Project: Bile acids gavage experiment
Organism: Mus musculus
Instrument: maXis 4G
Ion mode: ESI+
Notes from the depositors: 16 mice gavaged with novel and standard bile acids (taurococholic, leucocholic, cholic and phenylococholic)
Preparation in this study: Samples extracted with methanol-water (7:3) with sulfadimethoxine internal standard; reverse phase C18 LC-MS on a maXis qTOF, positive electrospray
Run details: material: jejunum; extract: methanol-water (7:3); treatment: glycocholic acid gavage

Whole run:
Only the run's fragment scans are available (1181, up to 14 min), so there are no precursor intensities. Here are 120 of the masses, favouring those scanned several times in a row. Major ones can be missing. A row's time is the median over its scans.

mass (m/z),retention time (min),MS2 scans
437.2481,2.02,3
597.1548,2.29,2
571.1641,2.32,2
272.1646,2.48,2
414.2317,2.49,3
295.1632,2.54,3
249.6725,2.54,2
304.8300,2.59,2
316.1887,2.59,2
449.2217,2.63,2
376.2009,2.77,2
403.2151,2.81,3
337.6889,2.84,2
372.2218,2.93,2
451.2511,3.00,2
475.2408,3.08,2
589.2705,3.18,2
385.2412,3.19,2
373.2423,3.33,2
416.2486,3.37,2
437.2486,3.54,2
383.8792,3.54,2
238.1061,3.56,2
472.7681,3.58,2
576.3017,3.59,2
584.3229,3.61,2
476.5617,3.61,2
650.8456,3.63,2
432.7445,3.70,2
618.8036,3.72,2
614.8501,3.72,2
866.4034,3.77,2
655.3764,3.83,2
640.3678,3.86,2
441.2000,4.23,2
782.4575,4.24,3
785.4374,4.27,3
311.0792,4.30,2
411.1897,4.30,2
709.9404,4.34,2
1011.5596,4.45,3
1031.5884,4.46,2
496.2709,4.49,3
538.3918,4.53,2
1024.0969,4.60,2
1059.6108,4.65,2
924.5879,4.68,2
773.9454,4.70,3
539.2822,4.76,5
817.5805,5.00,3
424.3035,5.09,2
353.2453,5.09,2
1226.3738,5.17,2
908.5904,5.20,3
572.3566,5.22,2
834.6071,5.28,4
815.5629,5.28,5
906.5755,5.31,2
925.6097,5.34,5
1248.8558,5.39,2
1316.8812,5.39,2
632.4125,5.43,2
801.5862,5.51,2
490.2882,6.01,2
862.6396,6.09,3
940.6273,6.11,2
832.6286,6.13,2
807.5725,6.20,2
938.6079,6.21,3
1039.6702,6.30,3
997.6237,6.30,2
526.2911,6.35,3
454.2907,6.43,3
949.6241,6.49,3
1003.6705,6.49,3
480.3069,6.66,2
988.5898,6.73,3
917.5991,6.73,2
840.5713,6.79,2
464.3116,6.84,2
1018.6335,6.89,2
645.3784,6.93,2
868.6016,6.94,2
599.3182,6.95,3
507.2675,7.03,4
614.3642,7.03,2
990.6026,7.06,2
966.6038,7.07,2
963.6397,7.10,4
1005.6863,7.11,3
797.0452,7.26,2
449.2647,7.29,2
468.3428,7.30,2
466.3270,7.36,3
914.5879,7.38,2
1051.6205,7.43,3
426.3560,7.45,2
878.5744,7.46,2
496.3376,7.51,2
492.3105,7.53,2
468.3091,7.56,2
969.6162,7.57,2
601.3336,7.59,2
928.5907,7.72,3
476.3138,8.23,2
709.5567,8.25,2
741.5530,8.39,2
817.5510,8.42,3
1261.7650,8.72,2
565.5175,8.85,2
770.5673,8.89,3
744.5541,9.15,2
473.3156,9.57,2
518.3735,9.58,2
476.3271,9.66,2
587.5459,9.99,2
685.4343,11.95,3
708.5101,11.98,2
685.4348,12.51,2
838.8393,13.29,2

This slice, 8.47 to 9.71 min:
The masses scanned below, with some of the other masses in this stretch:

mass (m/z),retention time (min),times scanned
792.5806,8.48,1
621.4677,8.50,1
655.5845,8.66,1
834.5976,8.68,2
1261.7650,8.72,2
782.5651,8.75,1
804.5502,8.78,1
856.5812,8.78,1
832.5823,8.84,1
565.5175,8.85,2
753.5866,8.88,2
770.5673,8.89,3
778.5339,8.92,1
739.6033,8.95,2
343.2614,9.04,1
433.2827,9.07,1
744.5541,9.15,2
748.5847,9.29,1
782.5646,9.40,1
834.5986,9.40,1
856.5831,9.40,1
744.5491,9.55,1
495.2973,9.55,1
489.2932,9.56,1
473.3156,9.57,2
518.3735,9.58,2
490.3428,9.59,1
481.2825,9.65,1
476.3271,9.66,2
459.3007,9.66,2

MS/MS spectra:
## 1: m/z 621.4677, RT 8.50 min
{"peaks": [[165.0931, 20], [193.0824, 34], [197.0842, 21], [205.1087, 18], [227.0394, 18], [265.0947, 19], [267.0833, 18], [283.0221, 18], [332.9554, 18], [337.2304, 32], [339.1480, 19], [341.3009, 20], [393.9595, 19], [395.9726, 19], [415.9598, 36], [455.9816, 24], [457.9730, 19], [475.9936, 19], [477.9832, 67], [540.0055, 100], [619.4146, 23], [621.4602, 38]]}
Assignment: Tentative composition C35H66NaO7+. This scan alone may not settle the call. Much of the strong signal is not assigned to this ion.

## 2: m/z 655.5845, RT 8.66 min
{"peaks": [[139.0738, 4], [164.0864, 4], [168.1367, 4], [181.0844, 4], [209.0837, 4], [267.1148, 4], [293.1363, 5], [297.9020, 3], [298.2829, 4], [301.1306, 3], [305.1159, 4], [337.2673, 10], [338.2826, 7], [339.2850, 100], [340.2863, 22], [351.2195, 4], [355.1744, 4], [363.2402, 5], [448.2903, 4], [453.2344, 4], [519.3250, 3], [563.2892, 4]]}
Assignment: Composition C38H80NaO6+; not identified further.
Peak assignments: 339.2850 C19H40NaO3+

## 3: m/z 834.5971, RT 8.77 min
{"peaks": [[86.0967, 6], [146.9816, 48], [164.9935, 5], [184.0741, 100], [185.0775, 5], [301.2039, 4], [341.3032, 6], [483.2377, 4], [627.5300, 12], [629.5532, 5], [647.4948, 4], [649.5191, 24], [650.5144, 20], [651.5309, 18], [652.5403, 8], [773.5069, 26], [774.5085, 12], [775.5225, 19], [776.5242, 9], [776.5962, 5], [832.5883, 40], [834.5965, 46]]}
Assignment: [M+H]+ of PC 40:6, C48H84NO8P.
Peak assignments: 86.0967 C5H12N+; 184.0741 C5H15NO4P+; 341.3032 C21H41O3+; 775.5225 C45H76O8P+; 776.5962 C46H83NO6P+; 834.5965 C48H85NO8P+ (precursor)

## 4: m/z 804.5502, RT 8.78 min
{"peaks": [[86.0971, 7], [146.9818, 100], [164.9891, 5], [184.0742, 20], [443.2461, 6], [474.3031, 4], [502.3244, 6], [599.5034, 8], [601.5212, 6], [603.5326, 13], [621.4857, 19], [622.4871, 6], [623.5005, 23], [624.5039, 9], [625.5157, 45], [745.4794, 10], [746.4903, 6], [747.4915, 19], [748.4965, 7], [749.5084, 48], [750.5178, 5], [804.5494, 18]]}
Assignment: Composition C46H79NO8P+; not identified further. This scan alone may not settle the call.
Peak assignments: 86.0971 C5H12N+; 184.0742 C5H15NO4P+; 599.5034 C39H67O4+; 601.5212 C39H69O4+; 603.5326 C39H71O4+; 745.4794 C43H70O8P+; 747.4915 C43H72O8P+; 749.5084 C43H74O8P+; 804.5494 C46H79NO8P+ (precursor)

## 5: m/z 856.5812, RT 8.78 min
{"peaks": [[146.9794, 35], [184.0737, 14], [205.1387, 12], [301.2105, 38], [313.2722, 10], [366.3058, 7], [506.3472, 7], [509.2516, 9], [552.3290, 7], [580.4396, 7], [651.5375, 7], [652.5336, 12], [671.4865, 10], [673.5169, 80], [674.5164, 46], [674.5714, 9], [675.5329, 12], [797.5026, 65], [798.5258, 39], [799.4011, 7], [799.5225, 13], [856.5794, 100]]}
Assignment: Tentative composition C48H84NNaO8P+.

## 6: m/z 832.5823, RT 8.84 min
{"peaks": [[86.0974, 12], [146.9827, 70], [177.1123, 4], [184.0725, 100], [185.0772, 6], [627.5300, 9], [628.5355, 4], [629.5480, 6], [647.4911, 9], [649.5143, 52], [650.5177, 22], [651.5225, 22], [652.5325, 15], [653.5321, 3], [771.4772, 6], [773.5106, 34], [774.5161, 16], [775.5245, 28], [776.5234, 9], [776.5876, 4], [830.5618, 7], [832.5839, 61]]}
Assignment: Tentative composition C46H84NNaO8P+.
Peak assignments: 86.0974 C5H12N+; 146.9827 C2H5NaO4P+; 652.5325 C42H70NO4+; 773.5106 C43H75NaO8P+; 775.5245 C43H77NaO8P+; 776.5234 C42H76NNaO8P+; 832.5839 C46H84NNaO8P+ (precursor)

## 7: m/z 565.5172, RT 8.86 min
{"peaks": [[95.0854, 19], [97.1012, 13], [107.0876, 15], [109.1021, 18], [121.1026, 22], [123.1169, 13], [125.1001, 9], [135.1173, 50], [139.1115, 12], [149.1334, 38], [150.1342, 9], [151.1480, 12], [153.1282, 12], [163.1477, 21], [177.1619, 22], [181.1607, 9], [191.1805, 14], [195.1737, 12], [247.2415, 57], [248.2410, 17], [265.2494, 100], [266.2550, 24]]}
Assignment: Composition C36H69O4+; not identified further.
Peak assignments: 95.0854 C7H11+; 97.1012 C7H13+; 109.1021 C8H13+; 123.1169 C9H15+; 135.1173 C10H15+; 139.1115 C9H15O+; 149.1334 C11H17+; 151.1480 C11H19+; 153.1282 C10H17O+; 163.1477 C12H19+; 191.1805 C14H23+; 195.1737 C13H23O+; 247.2415 C18H31+

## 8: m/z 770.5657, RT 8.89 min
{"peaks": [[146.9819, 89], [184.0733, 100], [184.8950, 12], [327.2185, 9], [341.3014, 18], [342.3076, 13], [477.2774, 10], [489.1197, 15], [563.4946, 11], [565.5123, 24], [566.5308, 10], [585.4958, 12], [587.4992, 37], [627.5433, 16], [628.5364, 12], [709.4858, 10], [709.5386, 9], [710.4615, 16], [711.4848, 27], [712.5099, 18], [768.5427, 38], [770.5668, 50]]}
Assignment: Tentative composition C43H81NO8P+.

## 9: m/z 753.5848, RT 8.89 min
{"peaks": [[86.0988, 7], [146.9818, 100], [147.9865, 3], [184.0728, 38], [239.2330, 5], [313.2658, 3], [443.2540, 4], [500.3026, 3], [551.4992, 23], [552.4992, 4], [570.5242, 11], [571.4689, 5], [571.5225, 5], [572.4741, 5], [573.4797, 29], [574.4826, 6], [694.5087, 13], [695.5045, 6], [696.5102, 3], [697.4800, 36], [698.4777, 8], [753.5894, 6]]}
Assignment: Tentative composition C41H83N2NaO6P+.
Peak assignments: 146.9818 C2H5NaO4P+; 753.5894 C41H83N2NaO6P+ (precursor)

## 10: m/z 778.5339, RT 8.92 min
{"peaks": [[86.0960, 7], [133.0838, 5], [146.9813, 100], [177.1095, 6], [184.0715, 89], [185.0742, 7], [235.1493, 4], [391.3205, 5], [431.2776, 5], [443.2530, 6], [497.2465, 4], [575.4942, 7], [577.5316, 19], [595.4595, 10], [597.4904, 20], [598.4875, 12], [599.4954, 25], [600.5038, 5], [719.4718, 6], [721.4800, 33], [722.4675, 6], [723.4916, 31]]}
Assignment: Tentative composition C42H78NNaO8P+. Likely class: Glycerophospholipids.
Peak assignments: 86.0960 C5H12N+; 146.9813 C2H5NaO4P+; 235.1493 C18H19+; 597.4904 C39H65O4+; 721.4800 C39H71NaO8P+

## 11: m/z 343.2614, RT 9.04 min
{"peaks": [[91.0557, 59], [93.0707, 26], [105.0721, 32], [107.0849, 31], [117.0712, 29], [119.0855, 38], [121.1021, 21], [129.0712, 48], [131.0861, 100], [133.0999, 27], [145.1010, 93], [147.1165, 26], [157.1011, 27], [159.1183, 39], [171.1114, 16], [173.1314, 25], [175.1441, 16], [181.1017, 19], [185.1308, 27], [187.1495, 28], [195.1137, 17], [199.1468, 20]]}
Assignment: Tentatively the lipid FA 22:6 methyl ester (C23H34O2, [M+H]+).
Peak assignments: 93.0707 C7H9+; 107.0849 C8H11+; 119.0855 C9H11+; 121.1021 C9H13+; 131.0861 C10H11+; 145.1010 C11H13+; 147.1165 C11H15+; 157.1011 C12H13+; 173.1314 C13H17+; 181.1017 C14H13+; 199.1468 C15H19+

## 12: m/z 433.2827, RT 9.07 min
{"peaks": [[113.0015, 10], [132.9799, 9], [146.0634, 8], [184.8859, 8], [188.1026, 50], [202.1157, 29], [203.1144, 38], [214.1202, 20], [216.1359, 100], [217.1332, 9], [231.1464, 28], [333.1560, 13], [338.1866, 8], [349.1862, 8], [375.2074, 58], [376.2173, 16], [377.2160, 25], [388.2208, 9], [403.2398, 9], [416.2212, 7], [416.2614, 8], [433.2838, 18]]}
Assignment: Composition C28H37N2O2+; not identified further. This scan alone may not settle the call. Much of the strong signal is not assigned to this ion.

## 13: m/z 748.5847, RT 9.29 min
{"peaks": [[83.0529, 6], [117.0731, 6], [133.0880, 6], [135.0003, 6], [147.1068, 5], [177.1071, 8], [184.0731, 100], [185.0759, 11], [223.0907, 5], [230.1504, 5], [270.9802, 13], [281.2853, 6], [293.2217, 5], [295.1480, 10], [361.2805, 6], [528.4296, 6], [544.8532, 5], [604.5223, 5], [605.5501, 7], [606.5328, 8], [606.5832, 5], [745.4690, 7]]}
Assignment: Lipid: PC 33:0 (C41H82NO8P, [M+H]+).
Peak assignments: 184.0731 C5H15NO4P+; 281.2853 C19H37O+; 605.5501 C39H73O4+; 606.5832 C39H76NO3+

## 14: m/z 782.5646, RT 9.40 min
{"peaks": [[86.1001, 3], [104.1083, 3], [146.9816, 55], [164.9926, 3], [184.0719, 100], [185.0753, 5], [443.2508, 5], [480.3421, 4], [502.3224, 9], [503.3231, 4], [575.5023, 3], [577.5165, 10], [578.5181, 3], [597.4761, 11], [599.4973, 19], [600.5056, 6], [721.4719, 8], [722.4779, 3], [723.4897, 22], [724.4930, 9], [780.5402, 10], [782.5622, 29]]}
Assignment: Tentative composition C42H82NNaO8P+.
Peak assignments: 146.9816 C2H5NaO4P+; 600.5056 C33H72NNaO4P+; 723.4897 C39H73NaO8P+; 782.5622 C42H82NNaO8P+ (precursor)

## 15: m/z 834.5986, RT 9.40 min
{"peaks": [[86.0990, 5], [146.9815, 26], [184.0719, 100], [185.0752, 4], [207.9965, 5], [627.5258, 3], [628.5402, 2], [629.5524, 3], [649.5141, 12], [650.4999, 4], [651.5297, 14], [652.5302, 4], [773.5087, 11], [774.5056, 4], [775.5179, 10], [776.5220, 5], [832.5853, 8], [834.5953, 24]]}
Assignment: Composition C48H85NO8P+; not identified further. This scan alone may not settle the call.
Peak assignments: 649.5141 C36H74O7P+; 834.5953 C48H85NO8P+ (precursor)

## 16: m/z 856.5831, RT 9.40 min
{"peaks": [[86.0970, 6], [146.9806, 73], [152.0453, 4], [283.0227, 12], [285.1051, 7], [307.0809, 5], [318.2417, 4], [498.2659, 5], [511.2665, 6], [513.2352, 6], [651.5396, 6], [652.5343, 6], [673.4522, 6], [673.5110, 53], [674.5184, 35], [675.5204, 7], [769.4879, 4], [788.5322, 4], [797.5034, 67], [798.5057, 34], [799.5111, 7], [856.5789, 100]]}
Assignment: Composition C48H84NNaO8P+; not identified further.

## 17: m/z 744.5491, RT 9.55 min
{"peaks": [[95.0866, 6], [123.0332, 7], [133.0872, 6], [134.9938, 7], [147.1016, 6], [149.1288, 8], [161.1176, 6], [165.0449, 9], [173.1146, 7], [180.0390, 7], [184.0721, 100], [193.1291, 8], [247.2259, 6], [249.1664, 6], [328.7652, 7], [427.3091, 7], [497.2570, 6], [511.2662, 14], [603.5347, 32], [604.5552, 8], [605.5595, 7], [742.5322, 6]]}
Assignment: Composition C41H79NO8P+; not identified further. This scan alone may not settle the call.
Peak assignments: 147.1016 C7H15O3+; 161.1176 C8H17O3+; 247.2259 C14H31O3+; 603.5347 C39H71O4+

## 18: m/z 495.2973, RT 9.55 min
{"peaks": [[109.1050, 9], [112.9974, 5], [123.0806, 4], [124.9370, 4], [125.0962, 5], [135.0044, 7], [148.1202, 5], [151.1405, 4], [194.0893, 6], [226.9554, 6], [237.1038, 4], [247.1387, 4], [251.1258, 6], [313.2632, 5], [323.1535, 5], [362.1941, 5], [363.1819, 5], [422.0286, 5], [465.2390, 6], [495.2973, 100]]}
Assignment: Composition C29H45NaO3P+; not identified further. This ion alone may not settle the call.

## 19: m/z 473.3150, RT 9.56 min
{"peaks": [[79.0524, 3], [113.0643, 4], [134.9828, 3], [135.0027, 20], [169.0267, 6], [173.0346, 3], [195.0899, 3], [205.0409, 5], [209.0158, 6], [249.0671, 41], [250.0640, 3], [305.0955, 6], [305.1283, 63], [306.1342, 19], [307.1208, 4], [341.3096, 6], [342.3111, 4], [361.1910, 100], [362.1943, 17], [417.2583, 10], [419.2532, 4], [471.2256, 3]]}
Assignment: Ion C29H46O3P+, likely [M+H]+ of C29H45O3P; structure open.
Peak assignments: 249.0671 C13H14O3P+; 305.1283 C17H22O3P+; 361.1910 C21H30O3P+
Candidates for C29H45O3P [M+H]+, with the chance of each: CC(C)(C)c1ccc(OP(C)(=O)Oc2ccc(C(C)(C)C)cc2C(C)(C)C)c(C(C)(C)C)c1: 25%; bis(2,4-ditert-butylphenyl) methyl phosphite, COP(Oc1ccc(C(C)(C)C)cc1C(C)(C)C)Oc1ccc(C(C)(C)C)cc1C(C)(C)C: 14%; Cc1cc(C(C)(C)C)c(OP(O)Oc2ccc(C(C)(C)C)cc2C(C)(C)C)c(C(C)(C)C)c1: 11%; something else: 50%

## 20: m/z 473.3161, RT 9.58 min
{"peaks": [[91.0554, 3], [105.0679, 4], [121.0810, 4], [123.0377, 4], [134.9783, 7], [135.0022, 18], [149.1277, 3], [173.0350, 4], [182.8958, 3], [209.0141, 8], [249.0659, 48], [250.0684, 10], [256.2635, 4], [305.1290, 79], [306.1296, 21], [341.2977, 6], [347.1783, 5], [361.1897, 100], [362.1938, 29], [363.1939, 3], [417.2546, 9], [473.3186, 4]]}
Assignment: Tentative composition C29H46O3P+. This ion alone may not settle the call.

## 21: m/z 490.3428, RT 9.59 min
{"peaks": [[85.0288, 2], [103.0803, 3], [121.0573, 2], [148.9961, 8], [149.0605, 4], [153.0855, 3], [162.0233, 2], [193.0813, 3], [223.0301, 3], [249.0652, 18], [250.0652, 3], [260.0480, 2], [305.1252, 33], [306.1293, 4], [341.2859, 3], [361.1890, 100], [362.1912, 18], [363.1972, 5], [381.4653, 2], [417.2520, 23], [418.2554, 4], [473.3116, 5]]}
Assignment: Elutes with scan 19, and the two masses fit one molecule, C29H45O3P, as [M+H]+ there and [M+NH4]+ here. The ion is then C29H49NO3P+.

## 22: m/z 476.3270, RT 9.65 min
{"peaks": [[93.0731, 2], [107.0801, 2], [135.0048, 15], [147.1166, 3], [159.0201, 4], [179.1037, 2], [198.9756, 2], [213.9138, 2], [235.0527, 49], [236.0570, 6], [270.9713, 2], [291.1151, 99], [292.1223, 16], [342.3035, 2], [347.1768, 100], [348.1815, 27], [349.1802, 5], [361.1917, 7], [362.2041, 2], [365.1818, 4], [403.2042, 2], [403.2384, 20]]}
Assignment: [M+NH4]+ of C28H43O3P; best candidate, uncertain: bis(2,4-ditert-butylphenyl) hydrogen phosphite, CC(C)(C)c1ccc(OP(O)Oc2ccc(C(C)(C)C)cc2C(C)(C)C)c(C(C)(C)C)c1.
Peak assignments: 159.0201 C6H8O3P+; 291.1151 C16H20O3P+; 292.1223 C16H21O3P+•; 347.1768 C20H28O3P+; 361.1917 C21H30O3P+; 403.2384 C24H36O3P+
Candidates for C28H43O3P [M+NH4]+, with the chance of each: bis(2,4-ditert-butylphenyl) hydrogen phosphite, CC(C)(C)c1ccc(OP(O)Oc2ccc(C(C)(C)C)cc2C(C)(C)C)c(C(C)(C)C)c1: 55%; something else: 45%

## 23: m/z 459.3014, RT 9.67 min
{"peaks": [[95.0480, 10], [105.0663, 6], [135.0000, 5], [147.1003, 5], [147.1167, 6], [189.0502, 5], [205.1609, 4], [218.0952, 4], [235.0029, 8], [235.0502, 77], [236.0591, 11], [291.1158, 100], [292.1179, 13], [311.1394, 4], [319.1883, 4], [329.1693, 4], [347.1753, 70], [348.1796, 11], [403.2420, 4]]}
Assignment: Appears at about the same time as scan 22, and the two masses fit one molecule, C28H43O3P, as [M+NH4]+ there and [M+H]+ here. That would make the ion C28H44O3P+.
Peak assignments: 147.1167 C11H15+; 236.0591 C12H13O3P+•; 291.1158 C16H20O3P+; 347.1753 C20H28O3P+; 403.2420 C24H36O3P+

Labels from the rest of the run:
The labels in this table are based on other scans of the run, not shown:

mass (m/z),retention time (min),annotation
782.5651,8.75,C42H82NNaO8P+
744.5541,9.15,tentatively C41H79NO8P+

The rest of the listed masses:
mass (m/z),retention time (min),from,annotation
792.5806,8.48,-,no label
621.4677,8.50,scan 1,tentatively C35H66NaO7+ (the spectrum may be mixed)
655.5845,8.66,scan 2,C38H80NaO6+
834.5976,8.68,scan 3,"PC 40:6, C48H84NO8P [M+H]+"
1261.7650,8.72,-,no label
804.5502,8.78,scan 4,probably C46H79NO8P+
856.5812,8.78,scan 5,tentatively C48H84NNaO8P+
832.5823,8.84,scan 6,tentatively C46H84NNaO8P+
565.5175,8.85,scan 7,C36H69O4+
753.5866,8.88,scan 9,tentatively C41H83N2NaO6P+
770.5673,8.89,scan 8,tentatively C43H81NO8P+
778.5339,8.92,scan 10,tentatively C42H78NNaO8P+
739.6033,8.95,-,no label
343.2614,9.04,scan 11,"tentatively FA 22:6 methyl ester, C23H34O2 [M+H]+"
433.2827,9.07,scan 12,probably C28H37N2O2+ (the spectrum may be mixed)
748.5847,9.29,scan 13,"PC 33:0, C41H82NO8P [M+H]+"
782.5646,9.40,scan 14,tentatively C42H82NNaO8P+
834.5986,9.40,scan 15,probably C48H85NO8P+
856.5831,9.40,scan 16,probably C48H84NNaO8P+
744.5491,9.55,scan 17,probably C41H79NO8P+
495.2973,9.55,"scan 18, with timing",probably [M+Na]+ of the molecule that gives 473.3156 (C29H45O3P)
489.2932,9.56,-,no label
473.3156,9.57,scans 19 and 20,probably C29H45O3P [M+H]+
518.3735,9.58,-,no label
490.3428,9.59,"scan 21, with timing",probably [M+NH4]+ of the molecule that gives 473.3156 (C29H45O3P)
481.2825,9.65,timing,"probably [M+Na]+ of the molecule that gives 476.3271 (C28H43O3P), usually a lab contaminant"
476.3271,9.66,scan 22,"tentatively bis(2,4-ditert-butylphenyl) hydrogen phosphite, C28H43O3P [M+NH4]+, usually a lab contaminant"
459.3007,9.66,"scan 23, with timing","probably [M+H]+ of the molecule that gives 476.3271 (C28H43O3P), usually a lab contaminant"

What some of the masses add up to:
- At 9.57 min, 3 masses probably come from one molecule, C29H45O3P: 473.3156 [M+H]+, 495.2973 [M+Na]+ and 490.3428 [M+NH4]+.
- At 9.66 min, 3 masses probably come from one molecule, tentatively bis(2,4-ditert-butylphenyl) hydrogen phosphite (C28H43O3P), usually a lab contaminant: 476.3271 [M+NH4]+, 459.3007 [M+H]+ and 481.2825 [M+Na]+.